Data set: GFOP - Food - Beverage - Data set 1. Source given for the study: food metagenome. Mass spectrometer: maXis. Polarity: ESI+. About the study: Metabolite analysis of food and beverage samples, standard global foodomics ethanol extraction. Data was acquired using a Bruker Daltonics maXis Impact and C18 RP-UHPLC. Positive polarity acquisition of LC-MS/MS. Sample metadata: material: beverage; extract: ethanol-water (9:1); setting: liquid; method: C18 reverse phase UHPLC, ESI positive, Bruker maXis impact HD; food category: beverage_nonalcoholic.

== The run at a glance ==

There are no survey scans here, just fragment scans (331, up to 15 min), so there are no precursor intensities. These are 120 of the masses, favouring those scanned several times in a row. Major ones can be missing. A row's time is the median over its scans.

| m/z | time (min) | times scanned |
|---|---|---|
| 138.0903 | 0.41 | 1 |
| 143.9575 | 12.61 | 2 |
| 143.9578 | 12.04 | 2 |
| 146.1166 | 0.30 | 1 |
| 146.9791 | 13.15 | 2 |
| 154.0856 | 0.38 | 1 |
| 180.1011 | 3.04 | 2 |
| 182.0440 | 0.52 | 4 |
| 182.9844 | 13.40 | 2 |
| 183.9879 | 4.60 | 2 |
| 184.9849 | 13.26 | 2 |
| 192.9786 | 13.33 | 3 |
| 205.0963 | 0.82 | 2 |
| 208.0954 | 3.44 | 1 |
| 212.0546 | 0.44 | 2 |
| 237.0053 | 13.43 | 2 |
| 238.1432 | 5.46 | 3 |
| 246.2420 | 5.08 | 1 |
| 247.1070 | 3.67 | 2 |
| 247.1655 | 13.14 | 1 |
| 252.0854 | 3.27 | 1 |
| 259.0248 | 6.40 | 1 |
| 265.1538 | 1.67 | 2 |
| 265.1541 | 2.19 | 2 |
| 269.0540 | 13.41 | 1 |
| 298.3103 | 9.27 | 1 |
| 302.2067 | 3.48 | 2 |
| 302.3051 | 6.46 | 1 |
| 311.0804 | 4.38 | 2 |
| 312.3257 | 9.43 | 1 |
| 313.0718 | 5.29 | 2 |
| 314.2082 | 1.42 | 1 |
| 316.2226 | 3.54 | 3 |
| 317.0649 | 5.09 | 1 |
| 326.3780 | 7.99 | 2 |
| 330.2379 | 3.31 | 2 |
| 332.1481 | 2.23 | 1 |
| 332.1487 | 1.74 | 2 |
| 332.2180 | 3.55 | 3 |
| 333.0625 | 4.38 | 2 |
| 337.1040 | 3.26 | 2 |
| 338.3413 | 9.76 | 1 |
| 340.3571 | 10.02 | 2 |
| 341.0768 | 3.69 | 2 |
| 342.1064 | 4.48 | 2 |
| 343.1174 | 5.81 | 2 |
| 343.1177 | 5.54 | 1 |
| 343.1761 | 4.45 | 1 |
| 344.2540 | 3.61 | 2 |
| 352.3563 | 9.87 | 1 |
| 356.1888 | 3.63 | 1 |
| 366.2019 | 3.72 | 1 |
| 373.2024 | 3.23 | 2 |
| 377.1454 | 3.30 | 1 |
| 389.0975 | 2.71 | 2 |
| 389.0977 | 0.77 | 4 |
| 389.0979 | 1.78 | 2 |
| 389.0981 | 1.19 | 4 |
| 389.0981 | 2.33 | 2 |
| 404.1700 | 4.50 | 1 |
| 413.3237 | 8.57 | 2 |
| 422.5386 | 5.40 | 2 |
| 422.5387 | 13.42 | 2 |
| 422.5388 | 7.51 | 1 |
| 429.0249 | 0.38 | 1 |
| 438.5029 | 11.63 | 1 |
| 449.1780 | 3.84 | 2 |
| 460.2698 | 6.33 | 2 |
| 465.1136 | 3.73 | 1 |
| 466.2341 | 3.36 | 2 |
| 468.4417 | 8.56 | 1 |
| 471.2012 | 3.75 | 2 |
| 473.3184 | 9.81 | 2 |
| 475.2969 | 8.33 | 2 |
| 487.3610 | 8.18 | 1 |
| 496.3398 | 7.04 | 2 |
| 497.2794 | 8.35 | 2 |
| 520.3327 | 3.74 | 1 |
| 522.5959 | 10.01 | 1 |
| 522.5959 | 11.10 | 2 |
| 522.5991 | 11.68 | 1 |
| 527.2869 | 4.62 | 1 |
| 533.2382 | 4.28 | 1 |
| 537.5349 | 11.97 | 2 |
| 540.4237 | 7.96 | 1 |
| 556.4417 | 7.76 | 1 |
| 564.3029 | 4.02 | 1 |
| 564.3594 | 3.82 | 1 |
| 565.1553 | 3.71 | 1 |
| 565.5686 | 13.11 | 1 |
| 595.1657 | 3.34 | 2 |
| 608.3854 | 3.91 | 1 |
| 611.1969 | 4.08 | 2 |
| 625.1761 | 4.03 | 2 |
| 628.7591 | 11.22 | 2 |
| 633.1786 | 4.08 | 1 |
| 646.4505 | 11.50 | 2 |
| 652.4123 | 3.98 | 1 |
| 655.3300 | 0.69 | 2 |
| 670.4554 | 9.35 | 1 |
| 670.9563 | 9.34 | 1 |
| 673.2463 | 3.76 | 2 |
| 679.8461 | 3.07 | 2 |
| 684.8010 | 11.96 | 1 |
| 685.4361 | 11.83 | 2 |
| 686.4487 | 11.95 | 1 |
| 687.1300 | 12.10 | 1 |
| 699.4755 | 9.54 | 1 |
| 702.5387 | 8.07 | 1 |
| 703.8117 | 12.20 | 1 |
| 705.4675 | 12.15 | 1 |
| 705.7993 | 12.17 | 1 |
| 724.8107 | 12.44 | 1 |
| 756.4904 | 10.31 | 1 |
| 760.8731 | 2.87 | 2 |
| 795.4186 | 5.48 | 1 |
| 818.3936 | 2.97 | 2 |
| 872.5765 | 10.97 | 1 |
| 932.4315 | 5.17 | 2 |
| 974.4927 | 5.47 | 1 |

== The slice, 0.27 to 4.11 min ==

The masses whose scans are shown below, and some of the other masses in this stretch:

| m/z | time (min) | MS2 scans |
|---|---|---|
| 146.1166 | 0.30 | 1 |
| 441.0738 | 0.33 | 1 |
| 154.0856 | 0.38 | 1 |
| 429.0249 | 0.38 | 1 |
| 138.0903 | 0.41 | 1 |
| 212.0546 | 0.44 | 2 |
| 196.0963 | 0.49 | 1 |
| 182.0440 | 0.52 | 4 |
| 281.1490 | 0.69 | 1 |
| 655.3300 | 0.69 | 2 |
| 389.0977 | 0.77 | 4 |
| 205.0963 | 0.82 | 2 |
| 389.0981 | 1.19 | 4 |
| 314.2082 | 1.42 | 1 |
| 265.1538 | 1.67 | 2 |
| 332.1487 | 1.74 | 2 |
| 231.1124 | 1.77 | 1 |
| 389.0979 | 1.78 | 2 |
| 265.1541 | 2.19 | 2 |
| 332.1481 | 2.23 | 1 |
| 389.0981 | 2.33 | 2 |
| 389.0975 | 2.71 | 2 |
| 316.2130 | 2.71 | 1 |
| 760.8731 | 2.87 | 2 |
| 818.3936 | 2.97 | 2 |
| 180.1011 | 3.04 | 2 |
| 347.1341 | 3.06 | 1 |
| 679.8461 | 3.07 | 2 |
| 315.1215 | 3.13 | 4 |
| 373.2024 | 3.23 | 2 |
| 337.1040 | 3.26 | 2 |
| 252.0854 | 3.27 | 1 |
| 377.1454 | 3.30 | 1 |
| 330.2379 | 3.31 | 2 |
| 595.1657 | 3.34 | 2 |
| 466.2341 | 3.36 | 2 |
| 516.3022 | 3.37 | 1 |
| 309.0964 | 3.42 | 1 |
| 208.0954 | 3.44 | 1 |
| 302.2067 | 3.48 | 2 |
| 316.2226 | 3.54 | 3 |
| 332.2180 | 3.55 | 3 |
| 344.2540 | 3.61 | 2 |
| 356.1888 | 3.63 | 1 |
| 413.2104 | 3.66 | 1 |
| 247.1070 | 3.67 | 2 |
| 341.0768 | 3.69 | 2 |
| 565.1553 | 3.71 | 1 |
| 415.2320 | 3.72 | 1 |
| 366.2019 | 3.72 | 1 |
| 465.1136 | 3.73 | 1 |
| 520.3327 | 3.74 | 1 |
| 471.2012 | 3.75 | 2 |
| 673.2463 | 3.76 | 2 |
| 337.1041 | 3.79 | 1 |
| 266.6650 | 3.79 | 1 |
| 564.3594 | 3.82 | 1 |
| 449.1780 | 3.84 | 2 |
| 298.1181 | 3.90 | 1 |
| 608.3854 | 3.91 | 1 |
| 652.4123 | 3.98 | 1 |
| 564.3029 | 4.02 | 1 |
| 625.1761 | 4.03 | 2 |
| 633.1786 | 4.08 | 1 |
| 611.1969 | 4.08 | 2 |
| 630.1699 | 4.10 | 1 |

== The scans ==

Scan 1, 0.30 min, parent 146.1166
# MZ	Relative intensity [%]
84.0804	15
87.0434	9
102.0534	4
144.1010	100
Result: The ion is C7H16NO2+.

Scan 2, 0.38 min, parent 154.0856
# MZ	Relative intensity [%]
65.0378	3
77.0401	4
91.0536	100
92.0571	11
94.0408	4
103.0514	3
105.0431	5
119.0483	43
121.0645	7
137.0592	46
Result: The ion is C8H12NO2+. Estimated probability 1.00. Class: Phenols.
Annotated peaks:
- 91.0536 = C7H7+
- 119.0483 = C8H7O+
- 137.0592 = C8H9O2+

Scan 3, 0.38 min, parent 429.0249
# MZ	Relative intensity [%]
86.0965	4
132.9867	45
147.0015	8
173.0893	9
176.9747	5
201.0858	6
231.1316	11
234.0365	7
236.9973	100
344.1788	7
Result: Ranked ion formulas (unconfirmed): C10H18N2NaO11S2+, score 0.11.

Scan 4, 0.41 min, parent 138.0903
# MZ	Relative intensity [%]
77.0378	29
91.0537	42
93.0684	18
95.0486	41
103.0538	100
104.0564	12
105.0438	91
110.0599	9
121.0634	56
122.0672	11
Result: The ion is C8H12NO+. Estimated probability 1.00. Class: Benzene and substituted derivatives.
Annotated peaks:
- 77.0378 = C6H5+
- 91.0537 = C7H7+
- 93.0684 = C7H9+
- 95.0486 = C6H7O+
- 103.0538 = C8H7+
- 110.0599 = C6H8NO+
- 121.0634 = C8H9O+

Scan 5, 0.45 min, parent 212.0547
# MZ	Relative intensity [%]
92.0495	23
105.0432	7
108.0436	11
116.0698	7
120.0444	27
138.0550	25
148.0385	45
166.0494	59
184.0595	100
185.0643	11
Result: C9H10NO5+; most likely C9H9NO5 as [M+H]+. No structure assigned. Estimated probability 0.98.
Possible structures for C9H9NO5 [M+H]+ (probability):
- 4-(2-hydroxyethyl)pyridine-2,6-dicarboxylic acid, O=C(O)c1cc(CCO)cc(C(=O)O)n1 23%
- O=C(O)c1ccc(CC(O)C(=O)O)cn1 (in silico) 8%
- O=C(O)C(=O)C=CC1=CNC(C(=O)O)C1 3%
- not listed 66%
Annotated peaks:
- 92.0495 = C6H6N+
- 108.0436 = C6H6NO+
- 120.0444 = C7H6NO+
- 138.0550 = C7H8NO2+
- 148.0385 = C8H6NO2+
- 166.0494 = C8H8NO3+
- 184.0595 = C8H10NO4+

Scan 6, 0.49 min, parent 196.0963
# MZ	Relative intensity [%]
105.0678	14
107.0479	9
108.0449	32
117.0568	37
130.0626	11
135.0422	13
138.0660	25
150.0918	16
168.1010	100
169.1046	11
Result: C10H14NO3+; most likely C10H13NO3 as [M+H]+. No structure assigned. Estimated probability 0.89. Class: Carboxylic acids and derivatives. This scan alone may not settle the call.
Possible structures for C10H13NO3 [M+H]+ (probability):
- 2-amino-3-[3-(hydroxymethyl)phenyl]propanoic acid, NC(Cc1cccc(CO)c1)C(=O)O 31%
- not listed 69%
Annotated peaks:
- 107.0479 = C7H7O+
- 117.0568 = C8H7N+•
- 138.0660 = C8H10O2+•
- 168.1010 = C9H14NO2+

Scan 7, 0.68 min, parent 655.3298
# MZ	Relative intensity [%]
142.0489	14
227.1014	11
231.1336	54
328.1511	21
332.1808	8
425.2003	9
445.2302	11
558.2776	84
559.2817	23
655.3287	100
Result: C29H47N6O11+; most likely C29H46N6O11 as [M+H]+. No structure assigned. Estimated probability 0.96. Class: Carboxylic acids and derivatives.
Possible structures for C29H46N6O11 [M+H]+ (probability):
- CC(C)C(NC(=O)C1CC(O)CN1C(=O)C(NC(=O)C1CC(O)CN1C(=O)C1CC(O)CN1C(=O)C1CCCN1)C(C)O)C(=O)O (in silico) 16%
- not listed 84%
Annotated peaks:
- 142.0489 = C6H8NO3+
- 332.1808 = C14H26N3O6+
- 445.2302 = C24H33N2O6+
- 655.3287 = C29H47N6O11+ (precursor)

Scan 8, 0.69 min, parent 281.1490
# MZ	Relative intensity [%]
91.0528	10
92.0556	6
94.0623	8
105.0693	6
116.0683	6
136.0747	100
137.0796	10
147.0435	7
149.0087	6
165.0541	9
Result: C14H21N2O4+; most likely C14H20N2O4 as [M+H]+. No structure assigned. Estimated probability 0.95. Class: Carboxylic acids and derivatives.
Possible structures for C14H20N2O4 [M+H]+ (probability):
- CCCC(N)C(=O)NC(Cc1ccc(O)cc1)C(=O)O 11%
- Tyrosyl-Valine, CC(C)C(NC(=O)C(N)Cc1ccc(O)cc1)C(=O)O 5%
- CCC(CN)C(=O)NC(Cc1ccc(O)cc1)C(=O)O 3%
- not listed 81%
Annotated peaks:
- 91.0528 = C7H7+
- 105.0693 = C8H9+
- 136.0747 = C8H10NO+
- 147.0435 = C9H7O2+
- 165.0541 = C9H9O3+

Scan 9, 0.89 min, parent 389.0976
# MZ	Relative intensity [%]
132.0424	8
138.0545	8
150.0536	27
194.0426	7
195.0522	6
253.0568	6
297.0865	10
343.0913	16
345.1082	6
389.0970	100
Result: C18H17N2O8+; most likely C18H16N2O8 as [M+H]+. No structure assigned. Estimated probability 0.96.
Annotated peaks:
- 138.0545 = C7H8NO2+
- 150.0536 = C8H8NO2+
- 194.0426 = C9H8NO4+
- 195.0522 = C9H9NO4+•
- 253.0568 = C11H11NO6+•
- 297.0865 = C16H13N2O4+
- 343.0913 = C17H15N2O6+
- 345.1082 = C17H17N2O6+
- 389.0970 = C18H17N2O8+ (precursor)

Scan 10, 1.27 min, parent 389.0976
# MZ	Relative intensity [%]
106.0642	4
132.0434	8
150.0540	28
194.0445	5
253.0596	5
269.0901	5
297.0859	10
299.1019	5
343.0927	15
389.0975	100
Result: C18H17N2O8+; most likely C18H16N2O8 as [M+H]+. No structure assigned. Estimated probability 0.98.
Annotated peaks:
- 106.0642 = C7H8N+
- 132.0434 = C8H6NO+
- 150.0540 = C8H8NO2+
- 194.0445 = C9H8NO4+
- 253.0596 = C14H9N2O3+
- 269.0901 = C15H13N2O3+
- 297.0859 = C16H13N2O4+
- 299.1019 = C16H15N2O4+
- 389.0975 = C18H17N2O8+ (precursor)

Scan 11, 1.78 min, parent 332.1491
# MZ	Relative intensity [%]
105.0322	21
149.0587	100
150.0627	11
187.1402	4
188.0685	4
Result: [M+NH4]+ of C18H18O5; probably Diethylene glycol dibenzoate, O=C(OCCOCCOC(=O)c1ccccc1)c1ccccc1 or a near isomer. Estimated probability 0.89. Class: Benzene and substituted derivatives.
Possible structures for C18H18O5 [M+NH4]+ (probability):
- Diethylene glycol dibenzoate, O=C(OCCOCCOC(=O)c1ccccc1)c1ccccc1 49%
- not listed 51%
Annotated peaks:
- 105.0322 = C7H5O+
- 149.0587 = C9H9O2+

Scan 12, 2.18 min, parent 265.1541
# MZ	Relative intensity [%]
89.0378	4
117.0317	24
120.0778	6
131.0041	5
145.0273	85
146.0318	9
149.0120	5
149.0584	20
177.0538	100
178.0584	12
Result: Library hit: Feruloylputrescine; C14H20N2O3; [M+H]+; COc1cc(C=CC(=O)NCCCCN)ccc1O. A positional isomer or stereoisomer could give the same spectrum. (Phenylpropanoids and polyketides > Cinnamic acids and derivatives).
Annotated peaks:
- 89.0378 = C7H5+
- 145.0273 = C9H5O2+
- 149.0584 = C9H9O2+ (piece *C=Cc1ccc(O)c(OC)c1)
- 177.0538 = C10H9O3+ feruloyl acylium

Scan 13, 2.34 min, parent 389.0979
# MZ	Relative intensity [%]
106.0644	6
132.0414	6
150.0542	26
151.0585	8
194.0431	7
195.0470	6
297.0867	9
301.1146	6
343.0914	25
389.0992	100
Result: Losses from the precursor: CH2O2 to 343.0914. Low-mass fragments fit 106.0644 C7H8N+.

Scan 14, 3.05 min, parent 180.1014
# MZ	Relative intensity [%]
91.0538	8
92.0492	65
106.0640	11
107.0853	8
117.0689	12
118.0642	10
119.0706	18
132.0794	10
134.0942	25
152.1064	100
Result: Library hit: fusaric acid; C10H13NO2; [M+H]+; c1cc(C(=O)O)ncc1CCCC. A positional isomer or stereoisomer could give the same spectrum. Compound class: Organoheterocyclic compounds > Pyridines and derivatives.
Annotated peaks:
- 91.0538 = C7H7+
- 92.0492 = C6H6N+
- 106.0640 = C7H8N+
- 107.0853 = C8H11+
- 117.0689 = C9H9+
- 118.0642 = C8H8N+
- 132.0794 = C9H10N+
- 152.1064 = C9H14NO+

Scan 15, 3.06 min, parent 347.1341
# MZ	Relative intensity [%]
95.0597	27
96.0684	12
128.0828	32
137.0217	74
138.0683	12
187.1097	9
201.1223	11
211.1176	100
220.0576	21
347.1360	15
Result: C16H19N4O5+; most likely C16H18N4O5 as [M+H]+. No structure assigned. Estimated probability 0.89. Class: Carboxylic acids and derivatives.
Annotated peaks:
- 95.0597 = C5H7N2+
- 137.0217 = C7H5O3+
- 211.1176 = C9H15N4O2+
- 220.0576 = C9H8N4O3+•
- 347.1360 = C16H19N4O5+ (precursor)

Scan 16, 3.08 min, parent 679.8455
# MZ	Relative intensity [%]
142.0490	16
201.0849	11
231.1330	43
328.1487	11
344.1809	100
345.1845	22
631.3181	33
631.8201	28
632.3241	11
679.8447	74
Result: Low-mass fragments fit 142.0490 C6H8NO3+.

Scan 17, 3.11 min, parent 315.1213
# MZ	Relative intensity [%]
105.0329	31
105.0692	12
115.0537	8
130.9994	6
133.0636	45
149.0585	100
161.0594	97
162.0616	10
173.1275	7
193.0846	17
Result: The ion is C18H19O5+. Estimated probability 0.91.
Annotated peaks:
- 105.0329 = C7H5O+
- 105.0692 = C8H9+
- 115.0537 = C9H7+
- 133.0636 = C9H9O+
- 149.0585 = C9H9O2+
- 161.0594 = C10H9O2+
- 193.0846 = C11H13O3+

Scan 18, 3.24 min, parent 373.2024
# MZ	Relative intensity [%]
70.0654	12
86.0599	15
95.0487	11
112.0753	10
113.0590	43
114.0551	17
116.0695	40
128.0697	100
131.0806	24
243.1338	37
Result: Low-mass fragments fit 131.0806 C5H11N2O2+, 116.0695 C5H10NO2+, 114.0551 C5H8NO2+, 112.0753 C6H10NO+, 86.0599 C4H8NO+, 70.0654 C4H8N+.

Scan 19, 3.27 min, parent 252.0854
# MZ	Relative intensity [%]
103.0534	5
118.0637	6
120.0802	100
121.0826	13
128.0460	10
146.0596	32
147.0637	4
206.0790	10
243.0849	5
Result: Tentatively n-carboxyacetyl-d-phenylalanine, O=C(O)CC(=O)NC(Cc1ccccc1)C(=O)O (C12H13NO5, [M+H]+). Estimated probability 0.52.
Possible structures for C12H13NO5 [M+H]+ (probability):
- n-carboxyacetyl-d-phenylalanine, O=C(O)CC(=O)NC(Cc1ccccc1)C(=O)O 52%
- not listed 48%
Annotated peaks:
- 103.0534 = C8H7+
- 118.0637 = C8H8N+
- 120.0802 = C8H10N+
- 146.0596 = C9H8NO+
- 206.0790 = C11H12NO3+

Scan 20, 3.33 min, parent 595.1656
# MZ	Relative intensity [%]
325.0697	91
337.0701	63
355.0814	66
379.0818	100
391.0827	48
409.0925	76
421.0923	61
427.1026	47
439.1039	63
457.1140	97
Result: Vicenin 2, C27H30O15, [M+H]+, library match (level 2). SMILES O=c1cc(-c2ccc(O)cc2)oc2c(C3OC(CO)C(O)C(O)C3O)c(O)c(C3OC(CO)C(O)C(O)C3O)c(O)c12 The isomer 5,7-dihydroxy-3-(4-hydroxyphenyl)-6,8-bis[3,4,5-trihydroxy-6-(hydroxymethyl)oxan-2-yl]chromen-4-one (O=c1c(-c2ccc(O)cc2)coc2c(C3OC(CO)C(O)C(O)C3O)c(O)c(C3OC(CO)C(O)C(O)C3O)c(O)c12) fits about as well. Compound class: Flavonoids.
Annotated peaks:
- 325.0697 = C18H13O6+
- 337.0701 = C19H13O6+
- 391.0827 = C15H19O12+
- 439.1039 = C16H23O14+
- 457.1140 = C16H25O15+

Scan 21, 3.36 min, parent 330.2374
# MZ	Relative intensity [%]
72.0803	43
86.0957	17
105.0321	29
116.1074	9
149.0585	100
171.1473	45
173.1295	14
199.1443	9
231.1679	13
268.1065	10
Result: C16H32N3O4+; most likely C16H31N3O4 as [M+H]+. No structure assigned. Estimated probability 0.95.
Possible structures for C16H31N3O4 [M+H]+ (probability):
- Val-Val-Ile, CCC(C)C(NC(=O)C(NC(=O)C(N)C(C)C)C(C)C)C(=O)O 8%
- Val-Val-Leu, CC(C)CC(NC(=O)C(NC(=O)C(N)C(C)C)C(C)C)C(=O)O 5%
- not listed 87%
Annotated peaks:
- 72.0803 = C4H10N+
- 86.0957 = C5H12N+
- 105.0321 = C7H5O+
- 149.0585 = C9H9O2+
- 171.1473 = C9H19N2O+
- 231.1679 = C11H23N2O3+

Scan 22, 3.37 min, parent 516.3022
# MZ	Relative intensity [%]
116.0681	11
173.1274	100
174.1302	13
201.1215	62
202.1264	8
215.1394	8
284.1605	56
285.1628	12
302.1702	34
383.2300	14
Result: C23H42N5O8+; most likely C23H41N5O8 as [M+H]+. No structure assigned. Estimated probability 0.97. Class: Carboxylic acids and derivatives.
Possible structures for C23H41N5O8 [M+H]+ (probability):
- CC(C)C(NC(=O)C(N)C(C)O)C(=O)NC(C(=O)NC(C(=O)N1CCCC1C(=O)O)C(C)C)C(C)O (in silico) 17%
- not listed 83%
Annotated peaks:
- 173.1274 = C8H17N2O2+
- 201.1215 = C9H17N2O3+
- 302.1702 = C13H24N3O5+

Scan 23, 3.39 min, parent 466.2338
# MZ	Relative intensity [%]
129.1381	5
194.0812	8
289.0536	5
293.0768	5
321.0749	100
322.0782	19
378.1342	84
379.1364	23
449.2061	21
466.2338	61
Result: C26H32N3O5+; most likely C26H31N3O5 as [M+H]+. No structure assigned.

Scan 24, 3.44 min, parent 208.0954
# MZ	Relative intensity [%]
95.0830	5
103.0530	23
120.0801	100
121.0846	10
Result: Likely N-acetylphenylalanine, CC(=O)NC(Cc1ccccc1)C(=O)O (C11H13NO3, [M+H]+). Estimated probability 0.90. Class: Carboxylic acids and derivatives.
Possible structures for C11H13NO3 [M+H]+ (probability):
- N-acetylphenylalanine, CC(=O)NC(Cc1ccccc1)C(=O)O 90%
- not listed 10%
Annotated peaks:
- 103.0530 = C8H7+
- 120.0801 = C8H10N+ phenylalanine immonium

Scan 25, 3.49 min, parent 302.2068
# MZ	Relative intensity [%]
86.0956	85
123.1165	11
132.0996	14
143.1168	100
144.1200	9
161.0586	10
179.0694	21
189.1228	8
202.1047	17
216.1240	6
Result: C14H28N3O4+; most likely C14H27N3O4 as [M+H]+. No structure assigned. Estimated probability 0.97.
Annotated peaks:
- 86.0956 = C5H12N+
- 123.1165 = C9H15+
- 143.1168 = C7H15N2O+
- 161.0586 = C10H9O2+
- 189.1228 = C8H17N2O3+

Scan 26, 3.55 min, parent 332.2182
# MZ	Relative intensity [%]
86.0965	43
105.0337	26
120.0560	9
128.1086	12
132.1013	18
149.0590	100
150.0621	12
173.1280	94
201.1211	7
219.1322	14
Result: Best ion formula, uncertain: C15H30N3O5+. This spectrum alone may not be enough to confirm it. Estimated probability 0.76.
Possible structures for C15H29N3O5 [M+H]+ (probability):
- Ser-Leu-Leu, CC(C)CC(NC(=O)C(CC(C)C)NC(=O)C(N)CO)C(=O)O 11%
- Ser-Ile-Leu, CCC(C)C(NC(=O)C(N)CO)C(=O)NC(CC(C)C)C(=O)O 3%
- Ser-Leu-Ile, CCC(C)C(NC(=O)C(CC(C)C)NC(=O)C(N)CO)C(=O)O 3%
- Ser-Ile-Ile, CCC(C)C(NC(=O)C(NC(=O)C(N)CO)C(C)CC)C(=O)O 3%
- not listed 80%
Annotated peaks:
- 86.0965 = C5H12N+
- 105.0337 = C7H5O+
- 132.1013 = C6H14NO2+
- 149.0590 = C9H9O2+
- 173.1280 = C8H17N2O2+
- 201.1211 = C9H17N2O3+
- 219.1322 = C9H19N2O4+

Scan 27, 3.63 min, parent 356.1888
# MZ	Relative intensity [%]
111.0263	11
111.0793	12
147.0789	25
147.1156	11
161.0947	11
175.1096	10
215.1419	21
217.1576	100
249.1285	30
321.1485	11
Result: The ion is C18H30NO4S+. Estimated probability 0.93.
Annotated peaks:
- 111.0263 = C6H7S+
- 111.0793 = C7H11O+
- 147.0789 = C10H11O+
- 147.1156 = C11H15+
- 161.0947 = C11H13O+
- 215.1419 = C15H19O+
- 217.1576 = C15H21O+
- 249.1285 = C15H21OS+
- 321.1485 = C18H25O3S+

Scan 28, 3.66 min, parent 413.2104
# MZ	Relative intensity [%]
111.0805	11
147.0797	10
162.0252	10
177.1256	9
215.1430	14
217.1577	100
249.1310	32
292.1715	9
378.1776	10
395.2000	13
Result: Low-mass fragments fit 111.0805 C7H11O+.

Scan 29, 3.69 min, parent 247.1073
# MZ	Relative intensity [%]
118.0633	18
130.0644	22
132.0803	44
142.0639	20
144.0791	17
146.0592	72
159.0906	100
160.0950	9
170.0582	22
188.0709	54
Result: C13H14N2O3, seen as [M+H]+. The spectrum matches N-Acetyltryptophan, CC(O)=NC(Cc1c[nH]c2ccccc12)C(=O)O (MSI level 2). A positional isomer or stereoisomer could give the same spectrum. Belongs to Organic acids and derivatives > Carboxylic acids and derivatives.
Annotated peaks:
- 130.0644 = C9H8N+ indolylmethyl (quinolinium)
- 132.0803 = C9H10N+ (piece *Cc1c[nH]c2ccccc12)
- 142.0639 = C10H8N+
- 144.0791 = C10H10N+
- 146.0592 = C9H8NO+
- 159.0906 = C10H11N2+ tryptophan immonium
- 170.0582 = C11H8NO+

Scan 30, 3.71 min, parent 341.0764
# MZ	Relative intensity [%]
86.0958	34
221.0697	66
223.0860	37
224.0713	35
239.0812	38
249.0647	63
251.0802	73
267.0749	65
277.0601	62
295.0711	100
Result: C17H13N2O6+; most likely C17H12N2O6 as [M+H]+. No structure assigned. Estimated probability 0.92.
Annotated peaks:
- 221.0697 = C14H9N2O+
- 223.0860 = C14H11N2O+
- 239.0812 = C14H11N2O2+
- 249.0647 = C15H9N2O2+
- 251.0802 = C15H11N2O2+
- 267.0749 = C15H11N2O3+
- 277.0601 = C16H9N2O3+
- 295.0711 = C16H11N2O4+

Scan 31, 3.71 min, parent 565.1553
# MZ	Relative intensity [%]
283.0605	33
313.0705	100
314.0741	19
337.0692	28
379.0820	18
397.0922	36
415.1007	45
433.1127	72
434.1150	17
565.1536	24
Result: C26H29O14+; most likely C26H28O14 as [M+H]+. No structure assigned. Estimated probability 0.96.
Possible structures for C26H28O14 [M+H]+ (probability):
- O=c1cc(-c2ccc(O)cc2)oc2c(C3OC(CO)C(O)C(O)C3OC3OCC(O)C(O)C3O)c(O)cc(O)c12 34%
- Isovitexin 2''-O-arabinoside, O=c1cc(-c2ccc(O)cc2)oc2cc(O)c(C3OC(CO)C(O)C(O)C3OC3OCC(O)C(O)C3O)c(O)c12 13%
- not listed 53%
Annotated peaks:
- 313.0705 = C17H13O6+
- 337.0692 = C19H13O6+
- 415.1007 = C21H19O9+
- 433.1127 = C21H21O10+
- 565.1536 = C26H29O14+ (precursor)

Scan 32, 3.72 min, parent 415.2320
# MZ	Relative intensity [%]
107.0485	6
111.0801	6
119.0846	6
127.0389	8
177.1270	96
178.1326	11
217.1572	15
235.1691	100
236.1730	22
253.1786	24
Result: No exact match. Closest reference: 3,5,5-Trimethyl-4-[3-(beta-D-glucopyranosyloxy)butyl]-2-cyclohexene-1-one, CC1=CC(=O)CC(C)(C)C1CCC(C)OC1OC(CO)C(O)C(O)C1O ([M+H]+ 373.2221), shifted by +42.0106 (+C2H2O). Formula C21H34O8, [M+H]+. The scaffold is a hypothesis.
Annotated peaks:
- 111.0801 = C7H11O+
- 119.0846 = C9H11+
- 127.0389 = C6H7O3+
- 177.1270 = C12H17O+
- 217.1572 = C15H21O+
- 235.1691 = C15H23O2+
- 253.1786 = C15H25O3+

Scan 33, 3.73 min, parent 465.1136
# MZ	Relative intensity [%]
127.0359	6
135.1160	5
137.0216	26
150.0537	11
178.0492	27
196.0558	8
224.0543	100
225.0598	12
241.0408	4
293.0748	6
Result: Tentatively 2,3-dihydroxy-N-benzoylserine dimer, O=C(NC(COC(=O)C(CO)NC(=O)c1cccc(O)c1O)C(=O)O)c1cccc(O)c1O (C20H20N2O11, [M+H]+). Estimated probability 0.56.
Possible structures for C20H20N2O11 [M+H]+ (probability):
- 2,3-dihydroxy-N-benzoylserine dimer, O=C(NC(COC(=O)C(CO)NC(=O)c1cccc(O)c1O)C(=O)O)c1cccc(O)c1O 56%
- not listed 44%
Annotated peaks:
- 135.1160 = C10H15+
- 137.0216 = C7H5O3+
- 150.0537 = C8H8NO2+
- 178.0492 = C9H8NO3+
- 224.0543 = C10H10NO5+
- 293.0748 = C13H13N2O6+

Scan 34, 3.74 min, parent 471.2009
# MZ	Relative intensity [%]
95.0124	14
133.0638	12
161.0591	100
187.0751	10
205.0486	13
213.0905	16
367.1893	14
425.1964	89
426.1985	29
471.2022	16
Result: Tentatively Limonin, CC1(C)OC2CC(=O)OCC23C1CC(=O)C1(C)C3CCC2(C)C(c3ccoc3)OC(=O)C3OC321 (C26H30O8, [M+H]+). Estimated probability 0.67.
Possible structures for C26H30O8 [M+H]+ (probability):
- Limonin, CC1(C)OC2CC(=O)OCC23C1CC(=O)C1(C)C3CCC2(C)C(c3ccoc3)OC(=O)C3OC321 67%
- not listed 33%
Annotated peaks:
- 95.0124 = C5H3O2+
- 133.0638 = C9H9O+
- 161.0591 = C10H9O2+
- 187.0751 = C12H11O2+
- 205.0486 = C11H9O4+
- 213.0905 = C14H13O2+
- 367.1893 = C23H27O4+
- 471.2022 = C26H31O8+ (precursor)

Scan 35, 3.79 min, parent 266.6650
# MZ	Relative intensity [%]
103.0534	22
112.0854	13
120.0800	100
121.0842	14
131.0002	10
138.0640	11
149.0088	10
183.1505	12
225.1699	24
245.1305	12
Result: No annotation.

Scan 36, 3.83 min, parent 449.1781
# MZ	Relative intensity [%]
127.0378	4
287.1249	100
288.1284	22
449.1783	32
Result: C21H30NaO9+; most likely C21H30O9 as [M+Na]+. No structure assigned. Estimated probability 0.93.

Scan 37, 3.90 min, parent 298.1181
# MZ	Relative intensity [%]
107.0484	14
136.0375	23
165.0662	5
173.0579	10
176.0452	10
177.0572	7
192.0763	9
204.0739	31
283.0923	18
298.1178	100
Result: Best ion formula, uncertain: C16H16N3O3+. Estimated probability 0.77.
Annotated peaks:
- 107.0484 = C7H7O+
- 136.0375 = C7H6NO2+
- 173.0579 = C11H9O2+
- 176.0452 = C8H6N3O2+
- 177.0572 = C13H7N+•
- 192.0763 = C9H10N3O2+
- 283.0923 = C15H13N3O3+•
- 298.1178 = C16H16N3O3+ (precursor)

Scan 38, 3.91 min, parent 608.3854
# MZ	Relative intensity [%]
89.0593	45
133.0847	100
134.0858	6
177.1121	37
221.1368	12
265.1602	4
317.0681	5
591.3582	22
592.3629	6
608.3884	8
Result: Formula C26H54O14, ion [M+NH4]+. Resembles HO-PEG13-OH (OCCOCCOCCOCCOCCOCCOCCOCCOCCOCCOCCOCCOCCO) but not peak for peak; possibly an isomer.
Annotated peaks:
- 89.0593 = C4H9O2+
- 133.0847 = C6H13O3+
- 177.1121 = C8H17O4+
- 221.1368 = C10H21O5+
- 608.3884 = C26H58NO14+ (precursor)

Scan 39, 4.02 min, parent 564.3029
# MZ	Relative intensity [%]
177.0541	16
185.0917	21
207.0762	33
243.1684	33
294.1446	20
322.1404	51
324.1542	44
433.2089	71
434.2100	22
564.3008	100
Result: C27H42N5O8+; most likely C27H41N5O8 as [M+H]+. No structure assigned. Estimated probability 0.86.
Possible structures for C27H41N5O8 [M+H]+ (probability):
- CCC(C)C1NC(=O)C2CCCCN2C(=O)C2CCCN2C(=O)CC(C(=O)O)NC(=O)C2CC(CCN2)OC1=O 47%
- not listed 53%
Annotated peaks:
- 177.0541 = C10H9O3+
- 185.0917 = C8H13N2O3+
- 207.0762 = C10H11N2O3+
- 243.1684 = C12H23N2O3+
- 322.1404 = C17H22O6+•
- 324.1542 = C15H22N3O5+
- 433.2089 = C26H29N2O4+
- 564.3008 = C27H42N5O8+ (precursor)

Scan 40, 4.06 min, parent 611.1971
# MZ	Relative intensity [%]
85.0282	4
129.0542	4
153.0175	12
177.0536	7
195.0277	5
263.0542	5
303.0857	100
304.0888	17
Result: [M+H]+ of C28H34O15; a weak lead is Hesperidin, COc1ccc(C2CC(=O)c3c(O)cc(OC4OC(COC5OC(C)C(O)C(O)C5O)C(O)C(O)C4O)cc3O2)cc1O or something close to it. Estimated probability 0.52. Class: Flavonoids.
Annotated peaks:
- 129.0542 = C6H9O3+
- 153.0175 = C7H5O4+
- 177.0536 = C10H9O3+
- 195.0277 = C9H7O5+
- 263.0542 = C13H11O6+
- 303.0857 = C16H15O6+

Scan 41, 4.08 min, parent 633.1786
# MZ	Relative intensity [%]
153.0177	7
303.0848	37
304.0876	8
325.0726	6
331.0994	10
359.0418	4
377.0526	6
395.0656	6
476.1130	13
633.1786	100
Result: Elutes with scan 40, and together they fit one molecule, C28H34O15, as [M+H]+ there and [M+Na]+ here. From this scan alone: [M+Na]+ of C28H34O15; probably Neohesperidin, COc1ccc(C2CC(=O)c3c(O)cc(OC4OC(CO)C(O)C(O)C4OC4OC(C)C(O)C(O)C4O)cc3O2)cc1O or a near isomer. Estimated probability 0.87. Class: Flavonoids.
Possible structures for C28H34O15 [M+Na]+ (probability):
- Neohesperidin, COc1ccc(C2CC(=O)c3c(O)cc(OC4OC(CO)C(O)C(O)C4OC4OC(C)C(O)C(O)C4O)cc3O2)cc1O 10%
- Hesperidin, COc1ccc(C2CC(=O)c3c(O)cc(OC4OC(COC5OC(C)C(O)C(O)C5O)C(O)C(O)C4O)cc3O2)cc1O 6%
- COc1cc(C2CC(=O)c3c(O)cc(OC4OC(CO)C(O)C(O)C4OC4OC(C)C(O)C(O)C4O)cc3O2)ccc1O 6%
- COc1ccc(C=CC(=O)c2c(O)cc(OC3OC(CO)C(O)C(O)C3OC3OC(C)C(O)C(O)C3O)cc2O)cc1O 6%
- Clematin, COc1cc(C2CC(=O)c3c(O)cc(OC4OC(COC5OC(C)C(O)C(O)C5O)C(O)C(O)C4O)cc3O2)ccc1O 4%
- not listed 68%
Annotated peaks:
- 153.0177 = C7H5O4+
- 303.0848 = C16H15O6+
- 325.0726 = C9H18NaO11+
- 633.1786 = C28H34NaO15+ (precursor)

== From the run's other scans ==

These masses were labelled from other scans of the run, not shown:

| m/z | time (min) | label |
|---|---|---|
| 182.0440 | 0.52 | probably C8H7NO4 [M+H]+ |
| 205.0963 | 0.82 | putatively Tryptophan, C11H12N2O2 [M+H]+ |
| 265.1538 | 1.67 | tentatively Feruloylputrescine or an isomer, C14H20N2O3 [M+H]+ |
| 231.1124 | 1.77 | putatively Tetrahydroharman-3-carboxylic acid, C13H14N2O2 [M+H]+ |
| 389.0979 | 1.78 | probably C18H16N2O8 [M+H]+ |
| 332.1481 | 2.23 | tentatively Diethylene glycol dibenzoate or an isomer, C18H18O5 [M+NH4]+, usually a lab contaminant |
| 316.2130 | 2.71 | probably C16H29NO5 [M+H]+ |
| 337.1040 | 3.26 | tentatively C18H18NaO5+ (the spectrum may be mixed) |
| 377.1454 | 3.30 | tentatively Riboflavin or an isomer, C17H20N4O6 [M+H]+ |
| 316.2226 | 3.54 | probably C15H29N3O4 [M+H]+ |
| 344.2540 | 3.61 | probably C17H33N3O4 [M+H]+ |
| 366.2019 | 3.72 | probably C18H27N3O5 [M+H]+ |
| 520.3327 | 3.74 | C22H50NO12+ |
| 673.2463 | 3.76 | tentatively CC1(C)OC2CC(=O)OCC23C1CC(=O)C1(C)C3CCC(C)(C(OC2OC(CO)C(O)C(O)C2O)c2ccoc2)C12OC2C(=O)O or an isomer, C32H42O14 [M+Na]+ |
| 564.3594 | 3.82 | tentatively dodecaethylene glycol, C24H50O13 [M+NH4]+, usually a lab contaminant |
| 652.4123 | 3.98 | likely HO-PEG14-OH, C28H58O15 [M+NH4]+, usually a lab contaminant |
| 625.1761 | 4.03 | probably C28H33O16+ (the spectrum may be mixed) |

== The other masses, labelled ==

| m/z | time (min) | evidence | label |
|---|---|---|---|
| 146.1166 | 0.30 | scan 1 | probably C7H16NO2+ |
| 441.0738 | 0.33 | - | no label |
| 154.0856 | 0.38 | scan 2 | C8H12NO2+ |
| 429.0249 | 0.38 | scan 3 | no label |
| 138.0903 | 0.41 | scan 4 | C8H12NO+ |
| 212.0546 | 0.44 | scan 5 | probably C9H9NO5 [M+H]+ |
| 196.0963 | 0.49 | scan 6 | probably C10H13NO3 [M+H]+ |
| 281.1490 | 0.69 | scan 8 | probably C14H20N2O4 [M+H]+ |
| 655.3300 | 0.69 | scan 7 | probably C29H46N6O11 [M+H]+ |
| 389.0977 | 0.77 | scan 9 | probably C18H16N2O8 [M+H]+ |
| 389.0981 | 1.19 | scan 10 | probably C18H16N2O8 [M+H]+ |
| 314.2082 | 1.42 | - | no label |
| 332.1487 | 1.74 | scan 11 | likely Diethylene glycol dibenzoate or an isomer, C18H18O5 [M+NH4]+, usually a lab contaminant |
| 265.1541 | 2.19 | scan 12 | putatively Feruloylputrescine, C14H20N2O3 [M+H]+ |
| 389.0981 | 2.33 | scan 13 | no label |
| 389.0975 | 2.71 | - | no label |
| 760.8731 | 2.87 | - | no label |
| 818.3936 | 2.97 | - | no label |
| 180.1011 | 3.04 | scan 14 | putatively fusaric acid, C10H13NO2 [M+H]+ |
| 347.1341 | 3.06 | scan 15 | probably C16H18N4O5 [M+H]+ |
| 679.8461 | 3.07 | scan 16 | no label |
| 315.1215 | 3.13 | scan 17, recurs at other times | C18H19O5+ (perhaps background, or a peak's tail) |
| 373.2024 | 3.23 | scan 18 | no label |
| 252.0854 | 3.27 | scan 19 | tentatively n-carboxyacetyl-d-phenylalanine, C12H13NO5 [M+H]+ |
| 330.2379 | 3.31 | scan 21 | probably C16H31N3O4 [M+H]+ |
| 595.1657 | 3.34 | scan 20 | putatively Vicenin 2 or an isomer, C27H30O15 [M+H]+ |
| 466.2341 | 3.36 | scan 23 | probably C26H31N3O5 [M+H]+ |
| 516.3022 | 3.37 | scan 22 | probably C23H41N5O8 [M+H]+ |
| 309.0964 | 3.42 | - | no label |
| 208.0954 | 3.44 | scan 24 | likely N-acetylphenylalanine, C11H13NO3 [M+H]+ |
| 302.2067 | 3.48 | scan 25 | probably C14H27N3O4 [M+H]+ |
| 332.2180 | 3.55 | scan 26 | tentatively C15H30N3O5+ |
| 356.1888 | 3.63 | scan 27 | C18H30NO4S+ |
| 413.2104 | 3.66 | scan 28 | no label |
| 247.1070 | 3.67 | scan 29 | putatively N-Acetyltryptophan, C13H14N2O3 [M+H]+ |
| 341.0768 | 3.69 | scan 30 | probably C17H12N2O6 [M+H]+ |
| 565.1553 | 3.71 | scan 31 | probably C26H28O14 [M+H]+ |
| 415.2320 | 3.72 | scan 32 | probably C21H34O8 [M+H]+ |
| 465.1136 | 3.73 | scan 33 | tentatively 2,3-dihydroxy-N-benzoylserine dimer, C20H20N2O11 [M+H]+ |
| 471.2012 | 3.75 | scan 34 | tentatively Limonin, C26H30O8 [M+H]+ |
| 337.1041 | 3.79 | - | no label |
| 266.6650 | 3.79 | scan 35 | no label |
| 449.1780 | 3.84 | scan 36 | probably C21H30O9 [M+Na]+ |
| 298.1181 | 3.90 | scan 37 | tentatively C16H16N3O3+ |
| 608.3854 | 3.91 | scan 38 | tentatively HO-PEG13-OH or an isomer, C26H54O14 [M+NH4]+, usually a lab contaminant |
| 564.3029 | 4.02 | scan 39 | probably C27H41N5O8 [M+H]+ |
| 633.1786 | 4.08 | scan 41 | likely Neohesperidin or an isomer, C28H34O15 [M+Na]+ |
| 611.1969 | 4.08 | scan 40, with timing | tentatively Hesperidin or an isomer, C28H34O15 [M+H]+, though it may just be [M+H]+ of the molecule that gives 633.1786 (likely Neohesperidin or an isomer) |
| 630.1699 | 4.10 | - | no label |